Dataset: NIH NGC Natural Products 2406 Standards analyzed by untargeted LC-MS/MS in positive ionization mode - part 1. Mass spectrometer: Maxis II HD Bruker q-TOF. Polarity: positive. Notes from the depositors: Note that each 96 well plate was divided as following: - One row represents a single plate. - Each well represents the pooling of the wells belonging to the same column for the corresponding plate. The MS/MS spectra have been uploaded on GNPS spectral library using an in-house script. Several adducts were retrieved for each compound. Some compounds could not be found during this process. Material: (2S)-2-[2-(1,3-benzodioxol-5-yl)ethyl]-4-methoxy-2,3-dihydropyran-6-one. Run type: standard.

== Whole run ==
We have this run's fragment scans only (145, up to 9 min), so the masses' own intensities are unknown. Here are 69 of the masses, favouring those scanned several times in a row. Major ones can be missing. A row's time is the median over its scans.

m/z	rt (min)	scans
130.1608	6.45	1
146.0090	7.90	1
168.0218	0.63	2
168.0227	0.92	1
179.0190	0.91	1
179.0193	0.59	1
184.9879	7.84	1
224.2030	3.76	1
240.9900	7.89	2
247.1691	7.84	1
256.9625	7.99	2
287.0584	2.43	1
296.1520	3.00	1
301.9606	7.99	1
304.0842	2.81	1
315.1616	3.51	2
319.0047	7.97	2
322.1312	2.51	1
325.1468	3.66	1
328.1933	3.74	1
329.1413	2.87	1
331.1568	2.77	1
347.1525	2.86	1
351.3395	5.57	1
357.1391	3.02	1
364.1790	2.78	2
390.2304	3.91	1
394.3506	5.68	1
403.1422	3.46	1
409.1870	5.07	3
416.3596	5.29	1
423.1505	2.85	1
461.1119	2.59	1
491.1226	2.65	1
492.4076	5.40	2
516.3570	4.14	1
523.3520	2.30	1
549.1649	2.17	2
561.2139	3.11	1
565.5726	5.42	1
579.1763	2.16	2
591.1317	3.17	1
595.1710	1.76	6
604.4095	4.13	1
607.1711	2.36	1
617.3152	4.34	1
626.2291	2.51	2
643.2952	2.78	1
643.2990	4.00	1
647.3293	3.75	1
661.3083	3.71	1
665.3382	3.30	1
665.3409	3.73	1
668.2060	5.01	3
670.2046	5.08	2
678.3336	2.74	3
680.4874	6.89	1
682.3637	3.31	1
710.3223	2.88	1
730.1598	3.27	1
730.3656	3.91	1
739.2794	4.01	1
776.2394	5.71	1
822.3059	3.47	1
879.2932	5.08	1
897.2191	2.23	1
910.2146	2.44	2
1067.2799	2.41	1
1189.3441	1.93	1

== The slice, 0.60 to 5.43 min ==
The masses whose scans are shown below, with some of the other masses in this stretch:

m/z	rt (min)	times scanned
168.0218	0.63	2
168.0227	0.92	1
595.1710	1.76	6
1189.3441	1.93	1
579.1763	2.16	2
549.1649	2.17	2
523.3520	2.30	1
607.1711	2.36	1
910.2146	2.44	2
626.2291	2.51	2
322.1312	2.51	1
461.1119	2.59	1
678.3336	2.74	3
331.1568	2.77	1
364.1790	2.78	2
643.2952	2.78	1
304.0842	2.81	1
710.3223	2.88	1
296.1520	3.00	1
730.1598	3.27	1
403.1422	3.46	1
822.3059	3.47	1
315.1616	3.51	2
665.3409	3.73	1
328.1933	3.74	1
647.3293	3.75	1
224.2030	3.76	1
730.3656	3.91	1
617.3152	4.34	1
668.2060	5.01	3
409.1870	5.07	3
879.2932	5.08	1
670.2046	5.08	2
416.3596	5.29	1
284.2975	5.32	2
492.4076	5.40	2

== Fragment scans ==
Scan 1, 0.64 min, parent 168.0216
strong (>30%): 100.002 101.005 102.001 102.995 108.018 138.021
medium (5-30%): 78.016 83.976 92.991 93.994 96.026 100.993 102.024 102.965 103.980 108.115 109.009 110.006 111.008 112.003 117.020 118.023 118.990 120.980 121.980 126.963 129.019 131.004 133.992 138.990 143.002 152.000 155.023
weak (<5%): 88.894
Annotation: Likely magnesium adduct ion: MgC5H8N2OS+. (p = 0.67)

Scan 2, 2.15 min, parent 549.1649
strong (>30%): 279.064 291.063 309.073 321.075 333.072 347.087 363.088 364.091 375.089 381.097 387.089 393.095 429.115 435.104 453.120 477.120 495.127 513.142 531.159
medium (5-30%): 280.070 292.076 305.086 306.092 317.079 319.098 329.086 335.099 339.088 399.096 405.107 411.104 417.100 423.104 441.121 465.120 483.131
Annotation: Ion C26H29O13+, likely [M+H]+ of C26H28O13; structure open. (p = 0.95). Class: Flavonoids.
Fragment ions:
  279.064: C17H11O4+
  291.063: C18H11O4+
  305.086: C12H17O9+
  309.073: C18H13O5+
  319.098: C20H15O4+
  321.075: C19H13O5+
  329.086: C14H17O9+
  335.099: C13H19O10+
  363.088: C14H19O11+
  375.089: C15H19O11+
  381.097: C21H17O7+
  399.096: C17H19O11+
  405.107: C16H21O12+
  411.104: C22H19O8+
  423.104: C23H19O8+
  429.115: C22H21O9+
  435.104: C24H19O8+
  441.121: C23H21O9+
  453.120: C24H21O9+
  465.120: C25H21O9+
  477.120: C26H21O9+
  483.131: C25H23O10+
  495.127: C26H23O10+
  513.142: C26H25O11+
Chance of each structure for C26H28O13 [M+H]+:
  0.09 Chrysin 6-C-glucoside 8-C-arabinoside, O=c1cc(-c2ccccc2)oc2c(C3OCC(O)C(O)C3O)c(O)c(C3OC(CO)C(O)C(O)C3O)c(O)c12
  0.06 O=c1cc(-c2ccccc2)oc2c(C3OC(CO)C(O)C3O)c(O)c(C3OC(CO)C(O)C(O)C3O)c(O)c12
  0.05 O=c1cc(-c2ccccc2)oc2c(C3OC(CO)C(O)C(O)C3O)c(O)c(C3OC(CO)C(O)C3O)c(O)c12
  0.03 Chrysin 6-C-arabinoside 8-C-glucoside, O=c1cc(-c2ccccc2)oc2c(C3OC(CO)C(O)C(O)C3O)c(O)c(C3OCC(O)C(O)C3O)c(O)c12
  0.77 not listed

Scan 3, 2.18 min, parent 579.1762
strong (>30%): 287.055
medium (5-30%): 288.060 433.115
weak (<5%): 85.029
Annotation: [M+H]+ of C27H30O14; probably Kaempferitrin, CC1OC(Oc2cc(O)c3c(=O)c(OC4OC(C)C(O)C(O)C4O)c(-c4ccc(O)cc4)oc3c2)C(O)C(O)C1O or a near isomer. (p = 0.87). Class: Flavonoids.
Fragment ions:
  85.029: C4H5O2+
  287.055: C15H11O6+
  433.115: C21H21O10+
Chance of each structure for C27H30O14 [M+H]+:
  0.19 Kaempferitrin, CC1OC(Oc2cc(O)c3c(=O)c(OC4OC(C)C(O)C(O)C4O)c(-c4ccc(O)cc4)oc3c2)C(O)C(O)C1O
  0.81 not listed

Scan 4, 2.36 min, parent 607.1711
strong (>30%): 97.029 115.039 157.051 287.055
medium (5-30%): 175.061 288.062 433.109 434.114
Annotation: Ion C28H31O15+, likely [M+H]+ of C28H30O15; structure open. (p = 0.76).
Fragment ions:
  97.029: C5H5O2+
  115.039: C5H7O3+
  157.051: C7H9O4+
  175.061: C7H11O5+
  287.055: C15H11O6+
  433.109: C21H21O10+
Chance of each structure for C28H30O15 [M+H]+:
  0.15 CC(=O)OCC1(O)COC(Oc2c(-c3ccc(O)cc3)oc3cc(OC4OC(C)C(O)C(O)C4O)cc(O)c3c2=O)C1O
  0.07 CC(=O)OCC1OC(Oc2c(-c3ccc(O)cc3)oc3cc(OC4OC(C)C(O)C(O)C4O)cc(O)c3c2=O)C(O)C1O
  0.05 CC(=O)OC1C(CO)OC(Oc2c(-c3ccc(O)cc3)oc3cc(OC4OC(C)C(O)C(O)C4O)cc(O)c3c2=O)C1O
  0.73 not listed

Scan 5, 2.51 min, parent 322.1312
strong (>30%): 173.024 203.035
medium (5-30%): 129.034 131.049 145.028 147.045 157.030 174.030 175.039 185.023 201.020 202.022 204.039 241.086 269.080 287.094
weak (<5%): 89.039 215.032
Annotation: [M+NH4]+ of C16H16O6, probably Heraclenol, CC(C)(O)C(O)COc1c2occc2cc2ccc(=O)oc12. (p = 0.82). Class: Coumarins and derivatives.
Fragment ions:
  89.039: C7H5+
  129.034: C9H5O+
  131.049: C9H7O+
  145.028: C9H5O2+
  147.045: C9H7O2+
  175.039: C10H7O3+
  203.035: C11H7O4+ from *Oc1c2occc2cc2ccc(=O)oc12
  241.086: C15H13O3+
  269.080: C16H13O4+
  287.094: C16H15O5+
Chance of each structure for C16H16O6 [M+NH4]+:
  0.82 Heraclenol, CC(C)(O)C(O)COc1c2occc2cc2ccc(=O)oc12
  0.18 not listed

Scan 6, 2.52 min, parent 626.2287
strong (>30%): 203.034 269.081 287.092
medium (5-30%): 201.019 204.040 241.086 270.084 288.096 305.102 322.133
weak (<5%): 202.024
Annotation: Appears at about the same time as scan 5, and the two masses fit one molecule, C16H16O6, as [M+NH4]+ there and [2M+NH4]+ here. So this ion is probably C32H36NO12+.
Fragment ions:
  203.034: C11H7O4+
  241.086: C15H13O3+
  269.081: C16H13O4+
  287.092: C16H15O5+
  305.102: C16H17O6+

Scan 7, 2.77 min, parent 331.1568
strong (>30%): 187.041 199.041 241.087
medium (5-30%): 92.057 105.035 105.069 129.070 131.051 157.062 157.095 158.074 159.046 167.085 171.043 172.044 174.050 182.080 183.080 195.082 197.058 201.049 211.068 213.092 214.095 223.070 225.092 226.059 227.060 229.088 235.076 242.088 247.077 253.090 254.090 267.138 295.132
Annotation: Ion C19H23O5+, likely [M+H]+ of C19H22O5; structure open. (p = 0.75).
Fragment ions:
  105.069: C8H9+
  129.070: C10H9+
  167.085: C13H11+
  171.043: C11H7O2+
  183.080: C13H11O+
  187.041: C11H7O3+
  195.082: C14H11O+
  197.058: C13H9O2+
  199.041: C12H7O3+
  213.092: C14H13O2+
  225.092: C15H13O2+
  229.088: C14H13O3+
  235.076: C16H11O2+
  241.087: C15H13O3+
  247.077: C17H11O2+
  267.138: C18H19O2+
  295.132: C19H19O3+

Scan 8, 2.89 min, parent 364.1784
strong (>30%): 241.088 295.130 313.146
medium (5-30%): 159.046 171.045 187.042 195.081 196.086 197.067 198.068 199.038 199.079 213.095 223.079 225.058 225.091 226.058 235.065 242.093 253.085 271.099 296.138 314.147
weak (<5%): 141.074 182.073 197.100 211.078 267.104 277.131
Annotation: Ion formula probably C19H26NO6+.

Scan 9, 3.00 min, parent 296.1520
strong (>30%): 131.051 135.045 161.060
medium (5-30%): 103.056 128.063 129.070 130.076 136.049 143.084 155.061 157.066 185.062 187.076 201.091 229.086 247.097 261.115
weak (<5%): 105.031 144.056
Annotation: Ion formula probably C15H22NO5+. (p = 0.84).
Fragment ions:
  103.056: C8H7+
  129.070: C10H9+
  131.051: C9H7O+
  135.045: C8H7O2+
  143.084: C11H11+
  157.066: C11H9O+
  161.060: C10H9O2+
  187.076: C12H11O2+
  201.091: C13H13O2+
  229.086: C14H13O3+
  247.097: C14H15O4+
  261.115: C15H17O4+

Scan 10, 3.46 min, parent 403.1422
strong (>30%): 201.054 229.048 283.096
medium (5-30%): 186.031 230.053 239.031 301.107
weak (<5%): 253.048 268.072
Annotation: Tentatively COc1c2ccoc2cc2oc(=O)c(CC(OC(C)=O)C(C)(C)OC(C)=O)cc12 or a related isomer (C21H22O8, [M+H]+). (p = 0.50).
Fragment ions:
  201.054: C12H9O3+
  229.048: C13H9O4+
  253.048: C15H9O4+
  283.096: C17H15O4+
  301.107: C17H17O5+
Chance of each structure for C21H22O8 [M+H]+:
  0.40 COc1c2ccoc2cc2oc(=O)c(CC(OC(C)=O)C(C)(C)OC(C)=O)cc12
  0.60 not listed

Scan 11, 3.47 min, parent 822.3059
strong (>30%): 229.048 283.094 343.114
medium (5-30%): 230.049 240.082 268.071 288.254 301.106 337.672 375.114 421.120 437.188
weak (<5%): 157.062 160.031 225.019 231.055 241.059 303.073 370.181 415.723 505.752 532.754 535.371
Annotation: Comes out with scan 10, and the two masses fit one molecule, C21H22O8, as [M+H]+ there and [2M+NH4]+ here. That would make the ion C42H48NO16+.
Fragment ions:
  229.048: C13H9O4+
  240.082: C18H10N+
  283.094: C17H15O4+
  288.254: C16H34NO3+
  301.106: C17H17O5+
  303.073: C12H15O9+
  370.181: C25H24NO2+

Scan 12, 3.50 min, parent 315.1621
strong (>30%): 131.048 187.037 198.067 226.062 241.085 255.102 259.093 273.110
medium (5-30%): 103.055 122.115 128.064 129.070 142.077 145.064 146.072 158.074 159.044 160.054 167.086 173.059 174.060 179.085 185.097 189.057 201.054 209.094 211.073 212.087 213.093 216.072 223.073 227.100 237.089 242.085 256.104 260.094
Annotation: Tentatively C=CC(C)(C)c1cc2cc3c(cc2oc1=O)OC(C(C)(C)O)C3 (C19H22O4, [M+H]+). (p = 0.55). Class: Coumarins and derivatives.
Fragment ions:
  103.055: C8H7+
  129.070: C10H9+
  131.048: C9H7O+
  145.064: C10H9O+
  159.044: C10H7O2+
  167.086: C13H11+
  173.059: C11H9O2+
  179.085: C14H11+
  185.097: C13H13O+
  187.037: C11H7O3+
  201.054: C12H9O3+
  209.094: C15H13O+
  211.073: C14H11O2+
  213.093: C14H13O2+
  237.089: C16H13O2+
  241.085: C15H13O3+
  255.102: C16H15O3+
  273.110: C16H17O4+
Chance of each structure for C19H22O4 [M+H]+:
  0.55 C=CC(C)(C)c1cc2cc3c(cc2oc1=O)OC(C(C)(C)O)C3
  0.07 C=CC(C)(C)c1cc2ccc3c(c2oc1=O)CC(C(C)(C)O)O3
  0.38 not listed

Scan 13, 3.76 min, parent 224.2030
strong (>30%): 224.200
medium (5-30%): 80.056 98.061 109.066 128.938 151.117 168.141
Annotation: A weak lead: FA 10:2 amide of isobutylamine, C14H25NO, [M+H]+.

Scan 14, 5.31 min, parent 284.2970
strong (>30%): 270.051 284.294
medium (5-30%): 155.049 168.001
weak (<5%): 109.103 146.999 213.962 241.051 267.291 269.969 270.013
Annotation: Ion formula probably C18H38NO+. A better scan would help confirm this.

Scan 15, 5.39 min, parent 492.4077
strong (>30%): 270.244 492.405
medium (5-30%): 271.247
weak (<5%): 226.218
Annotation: Tentatively 2-[dodecanoyl(2-hydroxyethyl)amino]ethyl dodecanoate, CCCCCCCCCCCC(=O)OCCN(CCO)C(=O)CCCCCCCCCCC or a related isomer (C28H55NO4, [M+Na]+). (p = 0.54).
Fragment ions:
  226.218: C14H28NO+
  270.244: C16H32NO2+
  492.405: precursor

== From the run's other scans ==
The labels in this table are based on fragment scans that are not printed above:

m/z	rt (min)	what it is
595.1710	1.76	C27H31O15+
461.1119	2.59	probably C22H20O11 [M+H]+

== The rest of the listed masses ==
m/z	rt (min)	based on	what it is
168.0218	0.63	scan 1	probably a magnesium adduct ion
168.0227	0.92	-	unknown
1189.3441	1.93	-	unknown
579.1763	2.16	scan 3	likely Kaempferitrin or an isomer, C27H30O14 [M+H]+
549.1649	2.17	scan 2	probably C26H28O13 [M+H]+
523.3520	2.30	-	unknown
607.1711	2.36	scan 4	probably C28H30O15 [M+H]+
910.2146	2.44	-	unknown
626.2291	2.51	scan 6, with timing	probably [2M+NH4]+ of the molecule that gives 322.1312 (likely Heraclenol)
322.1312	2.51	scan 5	likely Heraclenol, C16H16O6 [M+NH4]+
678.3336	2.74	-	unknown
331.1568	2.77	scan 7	probably C19H22O5 [M+H]+
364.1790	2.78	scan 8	tentatively C19H26NO6+
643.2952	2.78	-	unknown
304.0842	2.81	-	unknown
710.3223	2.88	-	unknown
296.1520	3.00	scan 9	tentatively C15H22NO5+
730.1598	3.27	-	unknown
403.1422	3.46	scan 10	tentatively COc1c2ccoc2cc2oc(=O)c(CC(OC(C)=O)C(C)(C)OC(C)=O)cc12 or an isomer, C21H22O8 [M+H]+
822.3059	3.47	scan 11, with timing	probably [2M+NH4]+ of the molecule that gives 403.1422 (C21H22O8)
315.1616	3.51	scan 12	tentatively C=CC(C)(C)c1cc2cc3c(cc2oc1=O)OC(C(C)(C)O)C3, C19H22O4 [M+H]+
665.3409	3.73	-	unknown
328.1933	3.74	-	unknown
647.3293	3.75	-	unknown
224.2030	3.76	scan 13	tentatively FA 10:2 amide of isobutylamine, C14H25NO [M+H]+
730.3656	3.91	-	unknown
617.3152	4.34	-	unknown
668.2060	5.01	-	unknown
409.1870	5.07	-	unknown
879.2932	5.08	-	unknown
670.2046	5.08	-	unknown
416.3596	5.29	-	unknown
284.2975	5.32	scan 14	tentatively C18H38NO+
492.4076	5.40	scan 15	tentatively 2-[dodecanoyl(2-hydroxyethyl)amino]ethyl dodecanoate or an isomer, C28H55NO4 [M+Na]+, usually a lab contaminant

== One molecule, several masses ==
- At 2.51 min, 2 masses probably come from one molecule, likely Heraclenol (C16H16O6): 322.1312 [M+NH4]+ and 626.2291 [2M+NH4]+.
- At 3.46 min, 2 masses probably come from one molecule, tentatively COc1c2ccoc2cc2oc(=O)c(CC(OC(C)=O)C(C)(C)OC(C)=O)cc12 or an isomer (C21H22O8): 403.1422 [M+H]+ and 822.3059 [2M+NH4]+.